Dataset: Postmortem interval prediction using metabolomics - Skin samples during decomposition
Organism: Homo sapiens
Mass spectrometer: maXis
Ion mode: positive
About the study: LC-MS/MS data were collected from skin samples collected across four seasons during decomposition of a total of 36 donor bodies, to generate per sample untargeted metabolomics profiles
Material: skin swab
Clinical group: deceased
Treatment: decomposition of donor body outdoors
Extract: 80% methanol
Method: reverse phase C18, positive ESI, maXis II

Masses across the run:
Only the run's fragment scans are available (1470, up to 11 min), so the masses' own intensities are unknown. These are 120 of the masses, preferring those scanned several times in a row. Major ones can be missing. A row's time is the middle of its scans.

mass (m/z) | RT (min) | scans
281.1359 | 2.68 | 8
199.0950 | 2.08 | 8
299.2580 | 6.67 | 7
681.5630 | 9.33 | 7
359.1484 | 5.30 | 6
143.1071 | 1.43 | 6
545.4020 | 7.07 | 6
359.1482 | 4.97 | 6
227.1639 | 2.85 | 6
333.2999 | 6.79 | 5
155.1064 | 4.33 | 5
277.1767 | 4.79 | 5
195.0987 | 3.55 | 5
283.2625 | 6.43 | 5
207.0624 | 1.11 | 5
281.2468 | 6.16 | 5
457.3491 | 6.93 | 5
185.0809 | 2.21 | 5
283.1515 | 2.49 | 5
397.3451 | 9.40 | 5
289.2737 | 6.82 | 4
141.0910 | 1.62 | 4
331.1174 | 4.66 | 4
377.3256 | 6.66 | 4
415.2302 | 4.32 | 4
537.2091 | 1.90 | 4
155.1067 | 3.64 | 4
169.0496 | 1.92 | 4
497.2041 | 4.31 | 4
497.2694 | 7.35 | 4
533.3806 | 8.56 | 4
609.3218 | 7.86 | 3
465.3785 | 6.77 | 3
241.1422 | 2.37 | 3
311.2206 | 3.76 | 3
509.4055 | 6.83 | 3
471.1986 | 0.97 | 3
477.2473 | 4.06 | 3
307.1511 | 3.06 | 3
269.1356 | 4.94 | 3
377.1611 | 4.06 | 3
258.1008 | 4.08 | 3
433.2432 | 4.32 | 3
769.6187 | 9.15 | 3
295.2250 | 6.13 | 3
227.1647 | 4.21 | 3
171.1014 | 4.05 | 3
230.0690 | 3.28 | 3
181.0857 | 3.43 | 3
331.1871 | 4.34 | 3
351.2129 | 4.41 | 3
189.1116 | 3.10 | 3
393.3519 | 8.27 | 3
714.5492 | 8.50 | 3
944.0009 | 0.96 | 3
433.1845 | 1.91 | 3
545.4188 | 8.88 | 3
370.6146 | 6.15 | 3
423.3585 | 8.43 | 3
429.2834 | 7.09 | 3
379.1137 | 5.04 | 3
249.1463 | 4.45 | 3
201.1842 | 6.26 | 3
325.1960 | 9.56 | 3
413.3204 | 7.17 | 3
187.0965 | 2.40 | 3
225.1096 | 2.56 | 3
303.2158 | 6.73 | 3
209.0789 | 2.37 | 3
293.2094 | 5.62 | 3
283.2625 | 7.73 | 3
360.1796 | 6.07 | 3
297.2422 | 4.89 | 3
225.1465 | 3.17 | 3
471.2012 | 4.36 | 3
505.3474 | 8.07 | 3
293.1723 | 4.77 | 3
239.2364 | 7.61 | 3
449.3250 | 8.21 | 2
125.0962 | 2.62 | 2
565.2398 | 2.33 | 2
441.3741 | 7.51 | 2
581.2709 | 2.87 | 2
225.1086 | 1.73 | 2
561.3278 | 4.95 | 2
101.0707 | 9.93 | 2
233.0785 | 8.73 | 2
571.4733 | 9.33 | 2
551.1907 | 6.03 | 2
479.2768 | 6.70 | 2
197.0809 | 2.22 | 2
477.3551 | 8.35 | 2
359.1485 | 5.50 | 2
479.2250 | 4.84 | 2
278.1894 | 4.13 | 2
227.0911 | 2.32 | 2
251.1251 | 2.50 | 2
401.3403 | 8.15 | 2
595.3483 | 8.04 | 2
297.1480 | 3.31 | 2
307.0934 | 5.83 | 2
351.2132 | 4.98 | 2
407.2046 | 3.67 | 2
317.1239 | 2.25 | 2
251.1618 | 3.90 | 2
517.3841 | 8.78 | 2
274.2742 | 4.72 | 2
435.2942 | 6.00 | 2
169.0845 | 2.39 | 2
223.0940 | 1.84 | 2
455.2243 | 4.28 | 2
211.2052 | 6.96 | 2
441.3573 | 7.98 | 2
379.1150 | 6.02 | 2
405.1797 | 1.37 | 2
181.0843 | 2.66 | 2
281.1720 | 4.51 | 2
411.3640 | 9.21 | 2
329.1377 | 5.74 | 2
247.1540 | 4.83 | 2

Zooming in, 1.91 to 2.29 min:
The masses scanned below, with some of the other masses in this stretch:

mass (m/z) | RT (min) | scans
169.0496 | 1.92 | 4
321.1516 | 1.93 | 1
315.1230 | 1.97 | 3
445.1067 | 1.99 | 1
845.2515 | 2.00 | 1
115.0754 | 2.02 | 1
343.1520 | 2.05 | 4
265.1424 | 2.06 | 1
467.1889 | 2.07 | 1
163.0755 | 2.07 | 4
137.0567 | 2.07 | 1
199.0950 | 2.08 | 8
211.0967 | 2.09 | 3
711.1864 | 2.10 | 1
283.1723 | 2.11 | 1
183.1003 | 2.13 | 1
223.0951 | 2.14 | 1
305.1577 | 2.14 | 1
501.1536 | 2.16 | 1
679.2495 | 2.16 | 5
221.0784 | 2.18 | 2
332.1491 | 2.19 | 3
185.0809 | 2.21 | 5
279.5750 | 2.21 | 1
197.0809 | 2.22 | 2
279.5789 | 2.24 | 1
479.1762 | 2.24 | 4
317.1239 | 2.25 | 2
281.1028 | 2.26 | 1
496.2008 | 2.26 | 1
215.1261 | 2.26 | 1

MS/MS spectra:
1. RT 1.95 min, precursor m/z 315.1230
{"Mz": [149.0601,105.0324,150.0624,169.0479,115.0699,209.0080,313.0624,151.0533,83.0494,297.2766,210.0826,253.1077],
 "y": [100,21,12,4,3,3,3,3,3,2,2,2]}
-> Likely Diethylene glycol dibenzoate, O=C(OCCOCCOC(=O)c1ccccc1)c1ccccc1 (C18H18O5, [M+H]+).
Possible structures for C18H18O5 [M+H]+ (probability):
Diethylene glycol dibenzoate, O=C(OCCOCCOC(=O)c1ccccc1)c1ccccc1 (0.83)
other (0.17)
Peaks:
105.0324: C7H5O+ benzoyl
149.0601: C9H9O2+ (*CCOC(=O)c1ccccc1)

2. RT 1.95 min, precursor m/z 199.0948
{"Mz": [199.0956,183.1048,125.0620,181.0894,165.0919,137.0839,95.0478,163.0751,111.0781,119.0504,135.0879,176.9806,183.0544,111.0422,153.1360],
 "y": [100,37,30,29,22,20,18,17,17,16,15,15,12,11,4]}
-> Tentative composition C10H15O4+. This scan alone may not settle the call. Some main peaks are unassigned, so the spectrum may be mixed.

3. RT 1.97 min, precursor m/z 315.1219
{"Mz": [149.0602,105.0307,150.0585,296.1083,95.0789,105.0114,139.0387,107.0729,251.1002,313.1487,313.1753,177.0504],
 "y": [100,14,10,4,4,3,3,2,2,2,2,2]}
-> Likely Diethylene glycol dibenzoate, O=C(OCCOCCOC(=O)c1ccccc1)c1ccccc1 (C18H18O5, [M+H]+). This scan alone may not settle the call.
Possible structures for C18H18O5 [M+H]+ (probability):
Diethylene glycol dibenzoate, O=C(OCCOCCOC(=O)c1ccccc1)c1ccccc1 (0.86)
other (0.14)
Peaks:
149.0602: C9H9O2+ (*CCOC(=O)c1ccccc1)

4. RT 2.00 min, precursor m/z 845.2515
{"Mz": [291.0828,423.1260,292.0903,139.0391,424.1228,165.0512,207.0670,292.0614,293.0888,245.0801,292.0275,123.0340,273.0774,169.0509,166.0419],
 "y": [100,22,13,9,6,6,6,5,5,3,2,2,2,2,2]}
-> Composition C40H45O20+; not identified further. Class: Flavonoids.
Peaks:
139.0391: C7H7O3+
207.0670: C11H11O4+
293.0888: C11H17O9+

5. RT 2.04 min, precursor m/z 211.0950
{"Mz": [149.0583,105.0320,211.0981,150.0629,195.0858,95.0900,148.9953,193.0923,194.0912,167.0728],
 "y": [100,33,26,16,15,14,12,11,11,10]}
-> Likely 2-(2-Hydroxyethoxy)ethyl benzoate, O=C(OCCOCCO)c1ccccc1 (C11H14O4, [M+H]+). Class: Benzene and substituted derivatives. This scan alone may not settle the call.
Possible structures for C11H14O4 [M+H]+ (probability):
2-(2-Hydroxyethoxy)ethyl benzoate, O=C(OCCOCCO)c1ccccc1 (0.76)
other (0.24)
Peaks:
105.0320: C7H5O+ benzoyl
149.0583: C9H9O2+ (*CCOC(=O)c1ccccc1)
211.0981: C11H15O4+ precursor

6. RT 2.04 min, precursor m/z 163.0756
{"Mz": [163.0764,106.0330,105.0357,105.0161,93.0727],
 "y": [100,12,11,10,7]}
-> Tentative composition C10H11O2+. This scan alone may not settle the call.

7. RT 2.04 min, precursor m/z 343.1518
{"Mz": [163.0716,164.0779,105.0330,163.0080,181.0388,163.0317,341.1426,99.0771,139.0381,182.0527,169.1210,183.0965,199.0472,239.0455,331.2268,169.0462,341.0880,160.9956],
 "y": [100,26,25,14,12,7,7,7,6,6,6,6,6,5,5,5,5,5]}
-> Tentative composition C20H23O5+. Some main peaks are unassigned, so the spectrum may be mixed.

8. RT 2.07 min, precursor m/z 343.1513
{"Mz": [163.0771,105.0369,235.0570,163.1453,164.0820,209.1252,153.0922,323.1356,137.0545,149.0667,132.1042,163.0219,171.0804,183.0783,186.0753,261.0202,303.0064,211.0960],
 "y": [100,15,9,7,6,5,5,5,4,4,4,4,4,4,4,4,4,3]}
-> Tentatively Di(propylene glycol) dibenzoate, CC(COCC(C)OC(=O)c1ccccc1)OC(=O)c1ccccc1 (C20H22O5, [M+H]+).
Possible structures for C20H22O5 [M+H]+ (probability):
Di(propylene glycol) dibenzoate, CC(COCC(C)OC(=O)c1ccccc1)OC(=O)c1ccccc1 (0.52)
2-(2-benzoyloxypropoxy)propyl benzoate, CC(COC(=O)c1ccccc1)OCC(C)OC(=O)c1ccccc1 (0.04)
other (0.44)
Peaks:
153.0922: C9H13O2+
163.0771: C10H11O2+

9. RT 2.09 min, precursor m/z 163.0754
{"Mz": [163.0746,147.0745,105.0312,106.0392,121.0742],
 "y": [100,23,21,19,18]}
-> Composition C10H11O2+; not identified further. This scan alone may not settle the call.

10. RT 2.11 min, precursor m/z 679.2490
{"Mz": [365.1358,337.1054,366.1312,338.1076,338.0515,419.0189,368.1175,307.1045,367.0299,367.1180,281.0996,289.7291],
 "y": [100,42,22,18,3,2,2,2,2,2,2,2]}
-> Tentative composition C35H35N8O5S+. This scan alone may not settle the call.
Possible structures for C35H34N8O5S [M+H]+ (probability):
[C-]#[N+]C(=Cc1cc2c(s1)-c1ccc(N(C)CCOC(=O)NCc3ccc(COc4nc(N)nc5nc[nH]c45)cc3)cc1C2(C)C)C(=O)OC (0.17)
COC(=O)C(C#N)=Cc1cc2c(s1)-c1ccc(N(C)CCOC(=O)NCc3ccc(COc4nc(N)nc5nc[nH]c45)cc3)cc1C2(C)C (0.05)
other (0.78)

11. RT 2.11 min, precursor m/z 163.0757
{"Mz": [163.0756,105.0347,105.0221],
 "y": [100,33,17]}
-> C10H11O2+; most likely C10H10O2 as [M+H]+. No structure assigned. This scan alone may not settle the call.
Possible structures for C10H10O2 [M+H]+ (probability):
Benzoylacetone, CC(=O)CC(=O)c1ccccc1 (0.28)
Allyl benzoate, C=CCOC(=O)c1ccccc1 (0.09)
[6-(2-methoxyethenyl)cyclohexa-2,4-dien-1-ylidene]methanone, COC=CC1C=CC=CC1=C=O (0.05)
other (0.58)
Peaks:
105.0347: C7H5O+ loss of C3H6O
163.0756: C10H11O2+ precursor

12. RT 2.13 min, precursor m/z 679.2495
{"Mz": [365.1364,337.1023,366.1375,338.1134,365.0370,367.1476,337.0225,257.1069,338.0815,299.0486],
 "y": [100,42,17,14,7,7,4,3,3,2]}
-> Tentative composition C35H35N8O5S+. This scan alone may not settle the call.
Possible structures for C35H34N8O5S [M+H]+ (probability):
[C-]#[N+]C(=Cc1cc2c(s1)-c1ccc(N(C)CCOC(=O)NCc3ccc(COc4nc(N)nc5nc[nH]c45)cc3)cc1C2(C)C)C(=O)OC (0.21)
COC(=O)C(C#N)=Cc1cc2c(s1)-c1ccc(N(C)CCOC(=O)NCc3ccc(COc4nc(N)nc5nc[nH]c45)cc3)cc1C2(C)C (0.06)
other (0.73)

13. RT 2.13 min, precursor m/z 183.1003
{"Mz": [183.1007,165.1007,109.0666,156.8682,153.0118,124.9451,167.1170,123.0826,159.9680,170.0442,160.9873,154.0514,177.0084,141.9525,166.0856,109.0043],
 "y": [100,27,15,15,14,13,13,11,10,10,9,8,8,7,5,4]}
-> Tentative composition C10H15O3+. This scan alone may not settle the call.

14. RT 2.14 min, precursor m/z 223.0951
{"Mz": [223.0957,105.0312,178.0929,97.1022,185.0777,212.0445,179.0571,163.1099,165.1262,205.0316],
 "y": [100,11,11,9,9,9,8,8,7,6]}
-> Tentative composition C12H15O4+. This scan alone may not settle the call.

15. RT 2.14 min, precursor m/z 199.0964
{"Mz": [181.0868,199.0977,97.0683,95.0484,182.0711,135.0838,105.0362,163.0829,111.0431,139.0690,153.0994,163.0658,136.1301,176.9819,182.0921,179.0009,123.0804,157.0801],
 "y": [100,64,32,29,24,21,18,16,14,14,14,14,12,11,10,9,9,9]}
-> Tentative composition C10H15O4+.

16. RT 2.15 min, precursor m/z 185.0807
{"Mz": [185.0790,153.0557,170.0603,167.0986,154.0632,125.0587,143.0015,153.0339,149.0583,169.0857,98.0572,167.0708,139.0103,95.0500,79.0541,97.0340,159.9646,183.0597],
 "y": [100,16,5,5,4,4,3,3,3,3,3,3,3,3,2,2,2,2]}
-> Composition C9H13O4+; not identified further. Possibly formed in the source.
Peaks:
79.0541: C6H7+
95.0500: C6H7O+ loss of C3H6O3
125.0587: C7H9O2+ loss of C2H4O2
149.0583: C9H9O2+ loss of 2 H2O
153.0557: C8H9O3+ loss of CH4O
167.0708: C9H11O3+ loss of H2O
185.0790: C9H13O4+ precursor

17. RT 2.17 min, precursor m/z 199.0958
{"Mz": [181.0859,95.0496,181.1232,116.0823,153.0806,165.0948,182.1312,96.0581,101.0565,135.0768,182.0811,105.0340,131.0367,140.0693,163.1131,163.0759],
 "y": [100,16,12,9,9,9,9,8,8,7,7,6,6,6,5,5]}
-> C10H15O4+; most likely C10H14O4 as [M+H]+. No structure assigned.
Possible structures for C10H14O4 [M+H]+ (probability):
O=C(O)C1(C2CCC(O)=C(O)C2)CC1 (0.07)
4-(hydroxymethyl)-2-(2-methylpropyl)furan-3-carboxylic acid, CC(C)Cc1occ(CO)c1C(=O)O (0.04)
1-(8-hydroxy-1,4-dioxaspiro[4.5]dec-7-en-7-yl)ethanone, CC(=O)C1=C(O)CCC2(C1)OCCO2 (0.04)
other (0.85)
Peaks:
95.0496: C6H7O+
105.0340: C7H5O+
163.0759: C10H11O2+ loss of 2 H2O
181.0859: C10H13O3+ loss of H2O

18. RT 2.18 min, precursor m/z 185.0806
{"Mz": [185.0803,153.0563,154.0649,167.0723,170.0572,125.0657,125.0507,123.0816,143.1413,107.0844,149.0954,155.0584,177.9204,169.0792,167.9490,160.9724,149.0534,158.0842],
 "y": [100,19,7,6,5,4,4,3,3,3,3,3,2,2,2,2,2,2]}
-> Tentative composition C9H13O4+. Possibly formed in the source.

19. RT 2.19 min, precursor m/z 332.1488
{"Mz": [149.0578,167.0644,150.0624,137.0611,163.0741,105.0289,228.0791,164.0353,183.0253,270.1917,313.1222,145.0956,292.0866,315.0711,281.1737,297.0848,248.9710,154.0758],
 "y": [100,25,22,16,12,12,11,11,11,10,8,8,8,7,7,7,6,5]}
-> Tentative composition C18H22NO5+. Some main peaks are unassigned, so the spectrum may be mixed.

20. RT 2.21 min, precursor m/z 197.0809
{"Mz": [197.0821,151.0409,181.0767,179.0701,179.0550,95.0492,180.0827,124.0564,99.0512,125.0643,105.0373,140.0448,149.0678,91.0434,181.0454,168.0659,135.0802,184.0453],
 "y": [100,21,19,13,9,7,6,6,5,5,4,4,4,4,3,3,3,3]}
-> Tentative composition C10H13O4+.

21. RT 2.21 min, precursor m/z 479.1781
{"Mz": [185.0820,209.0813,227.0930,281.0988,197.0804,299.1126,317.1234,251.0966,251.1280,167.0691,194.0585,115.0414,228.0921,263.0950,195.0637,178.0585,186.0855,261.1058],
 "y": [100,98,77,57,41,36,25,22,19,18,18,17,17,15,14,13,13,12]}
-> [M+H]+ of C20H30O13; probably Kelampayoside A, COc1cc(OC2OC(COC3OCC(O)(CO)C3O)C(O)C(O)C2O)cc(OC)c1OC or a near isomer. Class: Organooxygen compounds.
Possible structures for C20H30O13 [M+H]+ (probability):
Kelampayoside A, COc1cc(OC2OC(COC3OCC(O)(CO)C3O)C(O)C(O)C2O)cc(OC)c1OC (0.23)
COc1cc(OC2OC(COC3OCC(O)C(O)C3O)C(O)C(O)C2O)cc(OC)c1OC (0.03)
other (0.74)
Peaks:
167.0691: C9H11O3+
185.0820: C9H13O4+
195.0637: C10H11O4+
197.0804: C10H13O4+
209.0813: C11H13O4+
227.0930: C11H15O5+
251.1280: C14H19O4+
299.1126: C14H19O7+
317.1234: C14H21O8+

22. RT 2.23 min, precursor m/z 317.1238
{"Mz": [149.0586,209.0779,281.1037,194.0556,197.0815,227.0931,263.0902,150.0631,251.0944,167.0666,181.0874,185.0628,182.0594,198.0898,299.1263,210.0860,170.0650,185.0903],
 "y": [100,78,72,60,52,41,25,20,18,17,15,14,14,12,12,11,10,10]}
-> Composition C14H21O8+; not identified further. Possibly formed in the source.
Peaks:
149.0586: C9H9O2+
181.0874: C10H13O3+
197.0815: C10H13O4+
227.0931: C11H15O5+ loss of C3H6O3
263.0902: C14H15O5+ loss of 3 H2O
281.1037: C14H17O6+ loss of 2 H2O

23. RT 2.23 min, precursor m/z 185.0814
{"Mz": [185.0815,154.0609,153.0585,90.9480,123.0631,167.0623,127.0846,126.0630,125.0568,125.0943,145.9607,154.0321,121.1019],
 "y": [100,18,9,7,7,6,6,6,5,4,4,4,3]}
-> Tentative composition C9H13O4+. Possibly formed in the source.

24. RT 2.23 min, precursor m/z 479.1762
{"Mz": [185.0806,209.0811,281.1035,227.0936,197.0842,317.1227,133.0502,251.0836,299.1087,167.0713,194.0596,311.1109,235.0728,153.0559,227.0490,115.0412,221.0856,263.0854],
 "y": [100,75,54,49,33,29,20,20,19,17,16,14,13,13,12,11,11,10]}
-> [M+H]+ of C20H30O13; probably Kelampayoside A, COc1cc(OC2OC(COC3OCC(O)(CO)C3O)C(O)C(O)C2O)cc(OC)c1OC or a near isomer. Class: Organooxygen compounds.
Possible structures for C20H30O13 [M+H]+ (probability):
Kelampayoside A, COc1cc(OC2OC(COC3OCC(O)(CO)C3O)C(O)C(O)C2O)cc(OC)c1OC (0.23)
COc1cc(OC2OC(COC3OCC(O)C(O)C3O)C(O)C(O)C2O)cc(OC)c1OC (0.03)
other (0.74)
Peaks:
133.0502: C5H9O4+
153.0559: C8H9O3+
167.0713: C9H11O3+
185.0806: C9H13O4+
209.0811: C11H13O4+
227.0936: C11H15O5+
281.1035: C14H17O6+
311.1109: C15H19O7+
317.1227: C14H21O8+

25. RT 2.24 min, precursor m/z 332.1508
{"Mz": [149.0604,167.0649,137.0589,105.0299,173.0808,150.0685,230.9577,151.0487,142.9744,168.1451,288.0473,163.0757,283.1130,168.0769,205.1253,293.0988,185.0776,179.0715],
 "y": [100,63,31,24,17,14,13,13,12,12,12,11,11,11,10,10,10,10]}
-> Tentative composition C18H22NO5+. This scan alone may not settle the call.
Peaks:
137.0589: C8H9O2+
149.0604: C9H9O2+
163.0757: C10H11O2+
173.0808: C8H13O4+
179.0715: C10H11O3+

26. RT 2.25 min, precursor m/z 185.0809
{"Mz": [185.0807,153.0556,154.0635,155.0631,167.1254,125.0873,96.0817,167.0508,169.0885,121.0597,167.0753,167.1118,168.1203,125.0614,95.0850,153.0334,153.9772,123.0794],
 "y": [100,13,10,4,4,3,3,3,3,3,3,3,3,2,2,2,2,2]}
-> Composition C9H13O4+; not identified further. Possibly formed in the source.

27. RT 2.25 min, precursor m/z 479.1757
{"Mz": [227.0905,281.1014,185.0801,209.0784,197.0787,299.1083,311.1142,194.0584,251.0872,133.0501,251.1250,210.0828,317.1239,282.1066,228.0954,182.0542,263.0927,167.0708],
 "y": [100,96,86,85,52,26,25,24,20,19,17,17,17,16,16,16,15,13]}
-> Level 3: C20H30O13 | [M+H]+ | Kelampayoside A or isomer | COc1cc(OC2OC(COC3OCC(O)(CO)C3O)C(O)C(O)C2O)cc(OC)c1OC. Belongs to Organic oxygen compounds > Organooxygen compounds.
Peaks:
133.0501: C5H9O4+
167.0708: C9H11O3+
185.0801: C9H13O4+
227.0905: C11H15O5+
263.0927: C14H15O5+
281.1014: C14H17O6+
311.1142: C15H19O7+

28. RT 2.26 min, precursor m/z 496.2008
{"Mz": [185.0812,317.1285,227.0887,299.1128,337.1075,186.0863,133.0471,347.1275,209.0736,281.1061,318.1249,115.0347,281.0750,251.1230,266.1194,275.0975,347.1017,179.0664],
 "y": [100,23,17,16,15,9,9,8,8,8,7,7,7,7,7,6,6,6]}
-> Appears at about the same time as scan 21, and the two masses fit one molecule, C20H30O13, as [M+H]+ there and [M+NH4]+ here. The ion is then C20H34NO13+.
Peaks:
185.0812: C9H13O4+
266.1194: C17H16NO2+
275.0975: C8H19O10+
299.1128: C14H19O7+

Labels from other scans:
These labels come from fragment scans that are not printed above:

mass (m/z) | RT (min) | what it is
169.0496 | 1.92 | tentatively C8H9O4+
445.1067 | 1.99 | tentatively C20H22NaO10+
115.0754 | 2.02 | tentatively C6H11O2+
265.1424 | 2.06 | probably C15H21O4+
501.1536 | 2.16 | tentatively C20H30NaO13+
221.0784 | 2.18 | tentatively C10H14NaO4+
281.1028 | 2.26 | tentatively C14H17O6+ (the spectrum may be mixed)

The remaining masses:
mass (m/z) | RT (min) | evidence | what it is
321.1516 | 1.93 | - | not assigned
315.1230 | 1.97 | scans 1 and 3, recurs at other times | likely Diethylene glycol dibenzoate, C18H18O5 [M+H]+, usually a lab contaminant (perhaps background, or a peak's tail)
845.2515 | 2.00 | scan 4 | C40H45O20+
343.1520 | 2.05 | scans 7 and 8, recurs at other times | tentatively Di(propylene glycol) dibenzoate, C20H22O5 [M+H]+, usually a lab contaminant (perhaps background, or a peak's tail)
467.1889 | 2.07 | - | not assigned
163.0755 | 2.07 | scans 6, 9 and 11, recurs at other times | probably C10H10O2 [M+H]+ (perhaps background, or a peak's tail)
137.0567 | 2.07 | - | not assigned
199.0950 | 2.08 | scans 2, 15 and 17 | probably C10H14O4 [M+H]+
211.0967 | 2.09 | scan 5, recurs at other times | likely 2-(2-Hydroxyethoxy)ethyl benzoate, C11H14O4 [M+H]+, usually a lab contaminant (perhaps background, or a peak's tail)
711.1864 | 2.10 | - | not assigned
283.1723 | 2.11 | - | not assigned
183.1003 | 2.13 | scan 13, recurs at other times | tentatively C10H15O3+ (perhaps background, or a peak's tail)
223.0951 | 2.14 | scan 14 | tentatively C12H15O4+
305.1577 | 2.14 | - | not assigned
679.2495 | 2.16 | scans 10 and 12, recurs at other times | tentatively C35H35N8O5S+ (perhaps background, or a peak's tail)
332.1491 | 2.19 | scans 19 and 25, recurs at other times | tentatively C18H22NO5+ (the spectrum may be mixed) (perhaps background, or a peak's tail)
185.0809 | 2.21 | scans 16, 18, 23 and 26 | C9H13O4+
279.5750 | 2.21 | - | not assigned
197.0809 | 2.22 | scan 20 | tentatively C10H13O4+
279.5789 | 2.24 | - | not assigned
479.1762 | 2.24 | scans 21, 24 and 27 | likely Kelampayoside A or an isomer, C20H30O13 [M+H]+
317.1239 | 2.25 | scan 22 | C14H21O8+
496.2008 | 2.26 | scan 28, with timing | probably [M+NH4]+ of the molecule that gives 479.1762 (likely Kelampayoside A or an isomer)
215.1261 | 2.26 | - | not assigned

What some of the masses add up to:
- At 2.24 min, 2 masses probably come from one molecule, likely Kelampayoside A or an isomer (C20H30O13): 479.1762 [M+H]+ and 496.2008 [M+NH4]+.